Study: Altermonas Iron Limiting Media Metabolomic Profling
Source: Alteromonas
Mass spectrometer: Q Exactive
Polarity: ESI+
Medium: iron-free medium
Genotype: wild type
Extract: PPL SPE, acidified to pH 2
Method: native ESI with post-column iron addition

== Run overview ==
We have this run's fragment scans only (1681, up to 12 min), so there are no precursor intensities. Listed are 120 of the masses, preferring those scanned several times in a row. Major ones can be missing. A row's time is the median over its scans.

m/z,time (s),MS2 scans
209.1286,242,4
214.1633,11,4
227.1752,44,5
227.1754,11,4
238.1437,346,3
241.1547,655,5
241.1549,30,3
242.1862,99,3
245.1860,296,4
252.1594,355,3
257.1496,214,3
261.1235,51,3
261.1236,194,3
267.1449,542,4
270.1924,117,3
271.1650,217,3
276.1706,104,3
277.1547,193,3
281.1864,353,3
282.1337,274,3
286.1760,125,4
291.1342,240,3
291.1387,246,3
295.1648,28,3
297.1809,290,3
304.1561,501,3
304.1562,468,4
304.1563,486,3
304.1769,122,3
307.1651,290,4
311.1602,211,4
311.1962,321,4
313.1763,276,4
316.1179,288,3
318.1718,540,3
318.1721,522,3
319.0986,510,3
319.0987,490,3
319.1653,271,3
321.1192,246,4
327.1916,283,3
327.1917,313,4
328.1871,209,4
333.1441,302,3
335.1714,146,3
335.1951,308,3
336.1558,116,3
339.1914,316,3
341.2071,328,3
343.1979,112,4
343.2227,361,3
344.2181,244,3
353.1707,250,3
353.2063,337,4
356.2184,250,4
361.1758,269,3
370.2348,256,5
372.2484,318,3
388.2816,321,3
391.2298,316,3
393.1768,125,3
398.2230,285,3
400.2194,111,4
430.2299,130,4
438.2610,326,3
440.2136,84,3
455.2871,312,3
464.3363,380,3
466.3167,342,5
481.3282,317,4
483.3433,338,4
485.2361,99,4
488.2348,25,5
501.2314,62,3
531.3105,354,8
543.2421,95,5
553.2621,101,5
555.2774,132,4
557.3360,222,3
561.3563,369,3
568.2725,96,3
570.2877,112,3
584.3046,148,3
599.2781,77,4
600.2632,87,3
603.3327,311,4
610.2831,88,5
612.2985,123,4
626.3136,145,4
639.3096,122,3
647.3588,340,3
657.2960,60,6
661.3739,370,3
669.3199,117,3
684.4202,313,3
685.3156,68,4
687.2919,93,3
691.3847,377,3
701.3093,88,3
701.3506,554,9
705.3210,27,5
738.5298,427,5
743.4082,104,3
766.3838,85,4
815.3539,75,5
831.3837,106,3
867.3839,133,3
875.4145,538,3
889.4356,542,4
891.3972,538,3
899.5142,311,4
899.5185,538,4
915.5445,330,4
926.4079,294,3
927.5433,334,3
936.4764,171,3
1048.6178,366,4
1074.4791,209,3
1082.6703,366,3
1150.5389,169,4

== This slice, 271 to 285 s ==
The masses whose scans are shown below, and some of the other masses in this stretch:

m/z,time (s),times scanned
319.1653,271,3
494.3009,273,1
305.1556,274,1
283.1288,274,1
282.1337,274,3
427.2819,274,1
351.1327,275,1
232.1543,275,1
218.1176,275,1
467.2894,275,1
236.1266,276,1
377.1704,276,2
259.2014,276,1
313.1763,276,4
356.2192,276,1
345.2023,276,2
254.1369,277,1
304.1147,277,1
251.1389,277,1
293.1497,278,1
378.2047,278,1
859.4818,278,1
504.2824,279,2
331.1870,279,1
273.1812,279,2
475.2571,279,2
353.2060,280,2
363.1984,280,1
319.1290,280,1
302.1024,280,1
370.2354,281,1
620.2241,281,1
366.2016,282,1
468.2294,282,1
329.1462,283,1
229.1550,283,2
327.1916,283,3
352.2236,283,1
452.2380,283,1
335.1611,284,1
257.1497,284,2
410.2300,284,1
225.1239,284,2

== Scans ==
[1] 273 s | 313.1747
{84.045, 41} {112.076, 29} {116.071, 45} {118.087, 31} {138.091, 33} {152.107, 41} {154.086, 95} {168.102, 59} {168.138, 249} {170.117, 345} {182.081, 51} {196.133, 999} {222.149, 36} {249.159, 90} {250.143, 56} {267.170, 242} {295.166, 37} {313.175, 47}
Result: Likely formula C15H24N2O5 ([M+H]+, ion C15H25N2O5+).
Annotated peaks:
84.045 C4H6NO+
116.071 C5H10NO2+
152.107 C9H14NO+
154.086 C8H12NO2+
168.102 C9H14NO2+
168.138 C10H18NO+
170.117 C9H16NO2+
182.081 C9H12NO3+
196.133 C11H18NO2+
249.159 C14H21N2O2+ (loss of CH2O2 + H2O)
250.143 C14H20NO3+ (loss of CH5NO2)
267.170 C14H23N2O3+ (loss of CH2O2)
313.175 C15H25N2O5+ precursor

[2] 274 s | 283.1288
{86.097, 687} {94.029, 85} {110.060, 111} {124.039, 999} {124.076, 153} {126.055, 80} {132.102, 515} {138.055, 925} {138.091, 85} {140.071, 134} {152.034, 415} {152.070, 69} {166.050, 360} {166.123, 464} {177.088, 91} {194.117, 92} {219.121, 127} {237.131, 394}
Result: Likely formula C13H18N2O5 ([M+H]+, ion C13H19N2O5+).
Annotated peaks:
86.097 C5H12N+
94.029 C5H4NO+
110.060 C6H8NO+
124.039 C6H6NO2+
124.076 C7H10NO+
126.055 C6H8NO2+
132.102 C6H14NO2+
138.055 C7H8NO2+
138.091 C8H12NO+
140.071 C7H10NO2+
152.034 C7H6NO3+
152.070 C8H10NO2+
166.050 C8H8NO3+
166.123 C10H16NO+
194.117 C11H16NO2+ (loss of C2H3NO3)

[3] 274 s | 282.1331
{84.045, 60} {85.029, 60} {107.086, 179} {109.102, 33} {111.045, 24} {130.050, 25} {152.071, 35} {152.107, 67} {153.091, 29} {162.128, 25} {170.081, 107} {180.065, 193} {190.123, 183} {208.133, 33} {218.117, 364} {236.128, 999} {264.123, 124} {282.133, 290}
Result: The ion is C14H20NO5+.
Annotated peaks:
84.045 C4H6NO+
85.029 C4H5O2+
107.086 C8H11+
152.107 C9H14NO+
170.081 C8H12NO3+
180.065 C9H10NO3+
190.123 C12H16NO+ (loss of C2H4O4)
218.117 C13H16NO2+ (loss of CH2O2 + H2O)
236.128 C13H18NO3+ (loss of CH2O2)
264.123 C14H18NO4+ (loss of H2O)
282.133 C14H20NO5+ precursor

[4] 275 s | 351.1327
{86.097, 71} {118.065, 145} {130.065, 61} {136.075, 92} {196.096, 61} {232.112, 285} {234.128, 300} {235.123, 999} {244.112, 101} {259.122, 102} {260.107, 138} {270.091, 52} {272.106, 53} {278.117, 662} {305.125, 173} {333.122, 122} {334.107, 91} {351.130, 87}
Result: Appears at about the same time as scan 1, and the two masses fit one molecule, C15H24N2O5, as [M+H]+ there and [M+K]+ here. From this scan alone: Likely formula C20H18N2O4 ([M+H]+, ion C20H19N2O4+).
Annotated peaks:
118.065 C8H8N+
130.065 C9H8N+
136.075 C8H10NO+
196.096 C10H14NO3+
232.112 C17H14N+
234.128 C17H16N+
235.123 C16H15N2+
244.112 C18H14N+
259.122 C18H15N2+ (loss of C2H4O4)
260.107 C18H14NO+ (loss of C2H5NO3)
270.091 C19H12NO+
272.106 C19H14NO+ (loss of CH5NO3)
278.117 C18H16NO2+ (loss of C2H3NO2)
333.122 C20H17N2O3+ (loss of H2O)
334.107 C20H16NO4+ (loss of NH3)
351.130 C20H19N2O4+ precursor

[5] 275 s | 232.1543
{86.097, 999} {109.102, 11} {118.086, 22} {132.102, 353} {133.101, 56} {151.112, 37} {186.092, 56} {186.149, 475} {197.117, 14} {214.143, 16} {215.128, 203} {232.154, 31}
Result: The ion is C11H22NO4+.
Annotated peaks:
86.097 C5H12N+
132.102 C6H14NO2+
133.101 C10H13+
186.149 C10H20NO2+ (loss of CH2O2)
215.128 C11H19O4+ (loss of NH3)
232.154 C11H22NO4+ precursor

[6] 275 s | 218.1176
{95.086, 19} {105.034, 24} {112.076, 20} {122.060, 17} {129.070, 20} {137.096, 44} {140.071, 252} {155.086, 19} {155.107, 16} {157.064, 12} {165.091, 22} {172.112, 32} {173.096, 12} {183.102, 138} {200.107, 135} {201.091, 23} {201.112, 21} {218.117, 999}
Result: Likely formula C13H15NO2 ([M+H]+, ion C13H16NO2+).
Annotated peaks:
95.086 C7H11+
105.034 C7H5O+
112.076 C6H10NO+
122.060 C7H8NO+ (loss of C6H8O)
129.070 C10H9+ (loss of C3H7NO2)
137.096 C9H13O+ (loss of C4H3NO)
140.071 C7H10NO2+ (loss of C6H6)
155.086 C12H11+ (loss of CH5NO2)
157.064 C11H9O+ (loss of C2H7NO)
165.091 C10H13O2+ (loss of C3H3N)
172.112 C12H14N+ (loss of CH2O2)
173.096 C12H13O+ (loss of CH3NO)
200.107 C13H14NO+ (loss of H2O)
201.091 C13H13O2+ (loss of NH3)
218.117 C13H16NO2+ precursor
Chance of each structure for C13H15NO2 [M+H]+:
3-benzoylazepan-2-one, O=C1NCCCCC1C(=O)c1ccccc1 35%
3-phenacylpiperidin-2-one, O=C(CC1CCCNC1=O)c1ccccc1 (in silico) 4%
something else 61%

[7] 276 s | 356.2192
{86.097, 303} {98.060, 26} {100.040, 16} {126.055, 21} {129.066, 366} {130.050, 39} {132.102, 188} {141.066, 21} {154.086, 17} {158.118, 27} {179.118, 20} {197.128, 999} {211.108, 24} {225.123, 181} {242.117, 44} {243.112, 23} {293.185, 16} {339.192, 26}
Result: The ion is C17H30N3O5+.
Annotated peaks:
86.097 C5H12N+
129.066 C5H9N2O2+
132.102 C6H14NO2+
197.128 C10H17N2O2+
225.123 C11H17N2O3+
242.117 C15H16NO2+

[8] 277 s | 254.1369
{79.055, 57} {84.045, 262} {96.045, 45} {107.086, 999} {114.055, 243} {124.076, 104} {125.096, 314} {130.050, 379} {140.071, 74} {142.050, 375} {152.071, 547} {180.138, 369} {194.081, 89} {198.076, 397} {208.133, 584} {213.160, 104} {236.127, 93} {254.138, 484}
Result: Tentative composition C11H21NNaO4+. This scan alone may not settle the call.
Annotated peaks:
79.055 C6H7+
84.045 C4H6NO+
96.045 C5H6NO+
107.086 C8H11+
114.055 C5H8NO2+
124.076 C7H10NO+
125.096 C8H13O+
130.050 C5H8NO3+
140.071 C7H10NO2+
142.050 C6H8NO3+
152.071 C8H10NO2+
180.138 C11H18NO+
254.138 C11H21NNaO4+ precursor

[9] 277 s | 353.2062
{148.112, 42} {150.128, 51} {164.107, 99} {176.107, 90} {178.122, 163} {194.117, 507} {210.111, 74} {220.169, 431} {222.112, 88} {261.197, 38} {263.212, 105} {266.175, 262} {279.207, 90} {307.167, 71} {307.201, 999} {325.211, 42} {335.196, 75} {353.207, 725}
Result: Likely formula C18H28N2O5 ([M+H]+, ion C18H29N2O5+). Class: Carboxylic acids and derivatives.
Annotated peaks:
148.112 C10H14N+
150.128 C10H16N+
164.107 C10H14NO+
176.107 C11H14NO+
178.122 C11H16NO+
194.117 C11H16NO2+
210.111 C11H16NO3+
220.169 C14H22NO+
222.112 C12H16NO3+
263.212 C16H27N2O+ (loss of C2H2O4)
266.175 C15H24NO3+ (loss of C3H5NO2)
279.207 C16H27N2O2+ (loss of C2H2O3)
307.167 C16H23N2O4+ (loss of C2H6O)
307.201 C17H27N2O3+ (loss of CH2O2)
325.211 C17H29N2O4+ (loss of CO)
335.196 C18H27N2O4+ (loss of H2O)
353.207 C18H29N2O5+ precursor

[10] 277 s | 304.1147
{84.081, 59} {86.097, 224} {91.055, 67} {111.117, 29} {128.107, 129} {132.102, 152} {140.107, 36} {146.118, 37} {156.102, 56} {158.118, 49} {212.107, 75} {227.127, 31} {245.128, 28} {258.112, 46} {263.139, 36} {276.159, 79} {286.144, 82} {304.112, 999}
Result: Low-mass fragments fit 156.102 C8H14NO2+, 146.118 C7H16NO2+, 132.102 C6H14NO2+, 128.107 C7H14NO+, 111.117 C8H15+, 91.055 C7H7+, 86.097 C5H12N+, 84.081 C5H10N+. Candidate ion formulas, none certain: C11H18N3O7+ 0.31.

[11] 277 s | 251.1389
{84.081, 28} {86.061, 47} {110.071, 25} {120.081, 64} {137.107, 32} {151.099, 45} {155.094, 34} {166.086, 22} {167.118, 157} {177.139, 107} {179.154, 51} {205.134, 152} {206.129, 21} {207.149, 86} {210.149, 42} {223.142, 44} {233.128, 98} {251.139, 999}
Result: Likely formula C13H18N2O3 ([M+H]+, ion C13H19N2O3+).
Annotated peaks:
84.081 C5H10N+
86.061 C4H8NO+
120.081 C8H10N+
137.107 C8H13N2+
151.099 C9H13NO+•
166.086 C9H12NO2+ (loss of C4H7NO)
167.118 C9H15N2O+ (loss of C4H4O2)
177.139 C11H17N2+ (loss of C2H2O3)
179.154 C11H19N2+ (loss of C2O3)
205.134 C12H17N2O+ (loss of CH2O2)
207.149 C12H19N2O+ (loss of CO2)
233.128 C13H17N2O2+ (loss of H2O)
251.139 C13H19N2O3+ precursor

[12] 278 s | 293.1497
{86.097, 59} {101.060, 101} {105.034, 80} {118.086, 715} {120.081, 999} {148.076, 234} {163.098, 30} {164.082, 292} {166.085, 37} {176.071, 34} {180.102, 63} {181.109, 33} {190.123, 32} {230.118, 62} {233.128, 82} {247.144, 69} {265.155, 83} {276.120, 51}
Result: Likely formula C15H20N2O4 ([M+H]+, ion C15H21N2O4+).
Annotated peaks:
86.097 C5H12N+
101.060 C5H9O2+
105.034 C7H5O+
118.086 C5H12NO2+
120.081 C8H10N+
148.076 C9H10NO+
180.102 C10H14NO2+
230.118 C14H16NO2+ (loss of CH5NO2)
233.128 C13H17N2O2+ (loss of C2H4O2)
247.144 C14H19N2O2+ (loss of CH2O2)
265.155 C14H21N2O3+ (loss of CO)

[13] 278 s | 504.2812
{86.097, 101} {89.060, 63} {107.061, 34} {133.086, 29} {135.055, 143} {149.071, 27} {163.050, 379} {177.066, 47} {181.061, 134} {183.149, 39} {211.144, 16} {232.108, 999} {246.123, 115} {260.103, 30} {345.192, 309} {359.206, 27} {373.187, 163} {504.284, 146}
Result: Low-mass fragments fit 89.060 C4H9O2+, 86.097 C5H12N+.

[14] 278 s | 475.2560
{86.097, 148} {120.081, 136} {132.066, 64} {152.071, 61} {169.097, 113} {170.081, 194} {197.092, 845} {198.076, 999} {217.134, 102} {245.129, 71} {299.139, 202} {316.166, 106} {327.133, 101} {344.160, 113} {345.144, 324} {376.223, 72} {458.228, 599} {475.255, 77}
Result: Mass differences fit NH3 to 458.228. Low-mass fragments fit 132.066 C5H10NO3+, 120.081 C8H10N+, 86.097 C5H12N+. Candidate ion formulas, none certain: C24H35N4O6+ 0.45.

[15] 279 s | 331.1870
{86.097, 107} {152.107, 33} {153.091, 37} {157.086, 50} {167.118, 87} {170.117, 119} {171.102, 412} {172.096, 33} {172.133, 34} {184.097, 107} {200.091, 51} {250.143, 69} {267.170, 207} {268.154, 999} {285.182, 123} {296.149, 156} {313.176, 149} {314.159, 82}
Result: Likely formula C15H26N2O6 ([M+H]+, ion C15H27N2O6+). Class: Carboxylic acids and derivatives.
Annotated peaks:
86.097 C5H12N+
157.086 C8H13O3+
167.118 C9H15N2O+
170.117 C9H16NO2+
171.102 C9H15O3+
184.097 C9H14NO3+
200.091 C9H14NO4+
250.143 C14H20NO3+
267.170 C14H23N2O3+ (loss of CH2O2 + H2O)
268.154 C14H22NO4+ (loss of CH5NO2)
285.182 C14H25N2O4+ (loss of CH2O2)
296.149 C15H22NO5+ (loss of H2O + NH3)
313.176 C15H25N2O5+ (loss of H2O)
314.159 C15H24NO6+ (loss of NH3)

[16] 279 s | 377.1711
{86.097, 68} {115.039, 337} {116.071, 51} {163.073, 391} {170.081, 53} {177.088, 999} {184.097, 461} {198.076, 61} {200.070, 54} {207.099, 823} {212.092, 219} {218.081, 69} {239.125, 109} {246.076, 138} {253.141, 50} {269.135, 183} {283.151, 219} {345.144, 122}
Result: Likely formula C19H24N2O6 ([M+H]+, ion C19H25N2O6+).

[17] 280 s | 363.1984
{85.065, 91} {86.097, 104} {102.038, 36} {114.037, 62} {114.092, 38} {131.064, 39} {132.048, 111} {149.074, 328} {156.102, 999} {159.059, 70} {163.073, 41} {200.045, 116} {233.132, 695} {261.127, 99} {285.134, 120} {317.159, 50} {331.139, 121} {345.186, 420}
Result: Low-mass fragments fit 86.097 C5H12N+, 85.065 C5H9O+.

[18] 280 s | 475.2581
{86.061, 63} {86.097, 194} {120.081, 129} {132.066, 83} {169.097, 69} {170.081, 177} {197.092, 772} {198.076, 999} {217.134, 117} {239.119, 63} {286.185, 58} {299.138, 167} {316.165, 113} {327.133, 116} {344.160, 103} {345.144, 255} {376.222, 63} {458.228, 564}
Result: Low-mass fragments fit 132.066 C5H10NO3+, 120.081 C8H10N+, 86.097 C5H12N+, 86.061 C4H8NO+.

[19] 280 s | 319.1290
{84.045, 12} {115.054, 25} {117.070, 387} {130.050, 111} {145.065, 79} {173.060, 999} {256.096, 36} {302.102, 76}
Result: Tentative composition C16H19N2O5+. This ion alone may not settle the call.
Annotated peaks:
117.070 C9H9+
130.050 C5H8NO3+
145.065 C10H9O+
173.060 C11H9O2+
302.102 C16H16NO5+ (loss of NH3)

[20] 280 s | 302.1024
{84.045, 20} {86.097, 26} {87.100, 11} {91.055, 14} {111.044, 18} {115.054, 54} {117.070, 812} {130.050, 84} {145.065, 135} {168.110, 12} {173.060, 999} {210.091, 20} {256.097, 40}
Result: The ion is C16H16NO5+.
Annotated peaks:
115.054 C9H7+
117.070 C9H9+
130.050 C5H8NO3+
145.065 C10H9O+
173.060 C11H9O2+
256.097 C15H14NO3+ (loss of CH2O2)

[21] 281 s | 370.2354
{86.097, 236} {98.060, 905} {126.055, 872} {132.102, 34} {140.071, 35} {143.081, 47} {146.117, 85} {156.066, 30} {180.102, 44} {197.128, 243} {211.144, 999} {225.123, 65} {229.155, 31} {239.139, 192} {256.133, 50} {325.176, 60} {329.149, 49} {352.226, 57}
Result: Likely formula C18H31N3O5 ([M+H]+, ion C18H32N3O5+). Class: Carboxylic acids and derivatives.
Annotated peaks:
86.097 C5H12N+
98.060 C5H8NO+
126.055 C6H8NO2+
143.081 C6H11N2O2+
146.117 C7H16NO2+
180.102 C10H14NO2+
197.128 C10H17N2O2+
211.144 C11H19N2O2+
225.123 C11H17N2O3+
239.139 C12H19N2O3+
256.133 C16H18NO2+
325.176 C16H25N2O5+ (loss of C2H7N)
Chance of each structure for C18H31N3O5 [M+H]+:
CCC(C)C(NC(=O)C1CCCN1C=O)C(=O)NC(CC(C)C)C(=O)O (in silico) 6%
CCC(C)C(NC(=O)C(NC(=O)C1CCCN1C=O)C(C)CC)C(=O)O (in silico) 6%
something else 88%

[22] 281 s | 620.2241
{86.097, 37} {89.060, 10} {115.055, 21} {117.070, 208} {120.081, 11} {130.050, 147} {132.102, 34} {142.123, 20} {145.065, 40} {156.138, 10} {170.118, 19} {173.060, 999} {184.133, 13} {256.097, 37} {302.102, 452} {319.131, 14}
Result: Low-mass fragments fit 130.050 C5H8NO3+, 117.070 C9H9+.

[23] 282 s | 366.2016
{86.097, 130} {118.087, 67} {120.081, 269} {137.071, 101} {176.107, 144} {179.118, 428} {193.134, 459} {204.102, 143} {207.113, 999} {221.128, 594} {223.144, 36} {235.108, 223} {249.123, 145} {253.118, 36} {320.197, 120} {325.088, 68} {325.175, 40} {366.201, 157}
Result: Tentative composition C18H28N3O5+.
Annotated peaks:
86.097 C5H12N+
118.087 C5H12NO2+
120.081 C8H10N+
137.071 C7H9N2O+
176.107 C11H14NO+
179.118 C10H15N2O+
193.134 C11H17N2O+
204.102 C12H14NO2+
207.113 C11H15N2O2+
221.128 C12H17N2O2+
235.108 C12H15N2O3+
249.123 C13H17N2O3+
320.197 C17H26N3O3+ (loss of CH2O2)
366.201 C18H28N3O5+ precursor

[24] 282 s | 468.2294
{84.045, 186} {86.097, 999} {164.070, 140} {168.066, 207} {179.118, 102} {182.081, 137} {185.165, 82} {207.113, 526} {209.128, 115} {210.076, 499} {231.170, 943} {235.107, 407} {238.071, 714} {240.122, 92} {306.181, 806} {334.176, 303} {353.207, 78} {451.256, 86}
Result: Low-mass fragments fit 86.097 C5H12N+, 84.045 C4H6NO+.

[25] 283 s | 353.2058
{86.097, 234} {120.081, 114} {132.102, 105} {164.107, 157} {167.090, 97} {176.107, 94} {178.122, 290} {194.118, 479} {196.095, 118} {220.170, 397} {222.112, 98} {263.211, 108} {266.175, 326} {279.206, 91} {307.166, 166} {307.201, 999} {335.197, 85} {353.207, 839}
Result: Likely formula C18H28N2O5 ([M+H]+, ion C18H29N2O5+).
Annotated peaks:
86.097 C5H12N+
120.081 C8H10N+
132.102 C6H14NO2+
164.107 C10H14NO+
176.107 C11H14NO+
178.122 C11H16NO+
194.118 C11H16NO2+
220.170 C14H22NO+
222.112 C12H16NO3+
263.211 C16H27N2O+ (loss of C2H2O4)
266.175 C15H24NO3+ (loss of C3H5NO2)
279.206 C16H27N2O2+ (loss of C2H2O3)
307.166 C16H23N2O4+ (loss of C2H6O)
307.201 C17H27N2O3+ (loss of CH2O2)
335.197 C18H27N2O4+ (loss of H2O)
353.207 C18H29N2O5+ precursor

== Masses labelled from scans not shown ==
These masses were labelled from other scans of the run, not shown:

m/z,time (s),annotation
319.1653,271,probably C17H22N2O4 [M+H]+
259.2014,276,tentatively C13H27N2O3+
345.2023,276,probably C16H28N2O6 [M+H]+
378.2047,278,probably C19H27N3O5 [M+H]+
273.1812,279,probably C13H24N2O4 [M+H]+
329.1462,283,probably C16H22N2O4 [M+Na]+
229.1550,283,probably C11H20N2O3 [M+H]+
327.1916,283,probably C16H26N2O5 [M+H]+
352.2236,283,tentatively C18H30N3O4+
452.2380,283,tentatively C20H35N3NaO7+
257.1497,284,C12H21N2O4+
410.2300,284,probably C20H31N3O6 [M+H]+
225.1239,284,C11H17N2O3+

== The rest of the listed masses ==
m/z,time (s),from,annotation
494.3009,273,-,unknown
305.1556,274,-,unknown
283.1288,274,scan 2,probably C13H18N2O5 [M+H]+
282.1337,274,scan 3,C14H20NO5+
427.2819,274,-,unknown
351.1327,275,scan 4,probably C20H18N2O4 [M+H]+
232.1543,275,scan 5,C11H22NO4+
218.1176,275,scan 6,probably C13H15NO2 [M+H]+
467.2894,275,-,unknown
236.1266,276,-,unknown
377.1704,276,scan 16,probably C19H24N2O6 [M+H]+
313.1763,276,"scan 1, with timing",probably [M+H-H2O]+ of the molecule that gives 331.1870 (C15H26N2O6)
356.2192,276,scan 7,C17H30N3O5+
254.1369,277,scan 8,tentatively C11H21NNaO4+
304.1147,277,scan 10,unknown
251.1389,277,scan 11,probably C13H18N2O3 [M+H]+
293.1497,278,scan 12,probably C15H20N2O4 [M+H]+
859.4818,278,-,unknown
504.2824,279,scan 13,unknown
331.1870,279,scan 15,probably C15H26N2O6 [M+H]+
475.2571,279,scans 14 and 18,unknown
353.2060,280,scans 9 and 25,probably C18H28N2O5 [M+H]+
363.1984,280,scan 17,unknown
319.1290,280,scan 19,tentatively C16H19N2O5+
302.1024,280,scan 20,C16H16NO5+
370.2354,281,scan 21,probably C18H31N3O5 [M+H]+
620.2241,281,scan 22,unknown
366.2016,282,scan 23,tentatively C18H28N3O5+
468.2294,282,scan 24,unknown
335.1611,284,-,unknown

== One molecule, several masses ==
- At 279 s, 2 masses probably come from one molecule, C15H26N2O6: 331.1870 [M+H]+ and 313.1763 [M+H-H2O]+.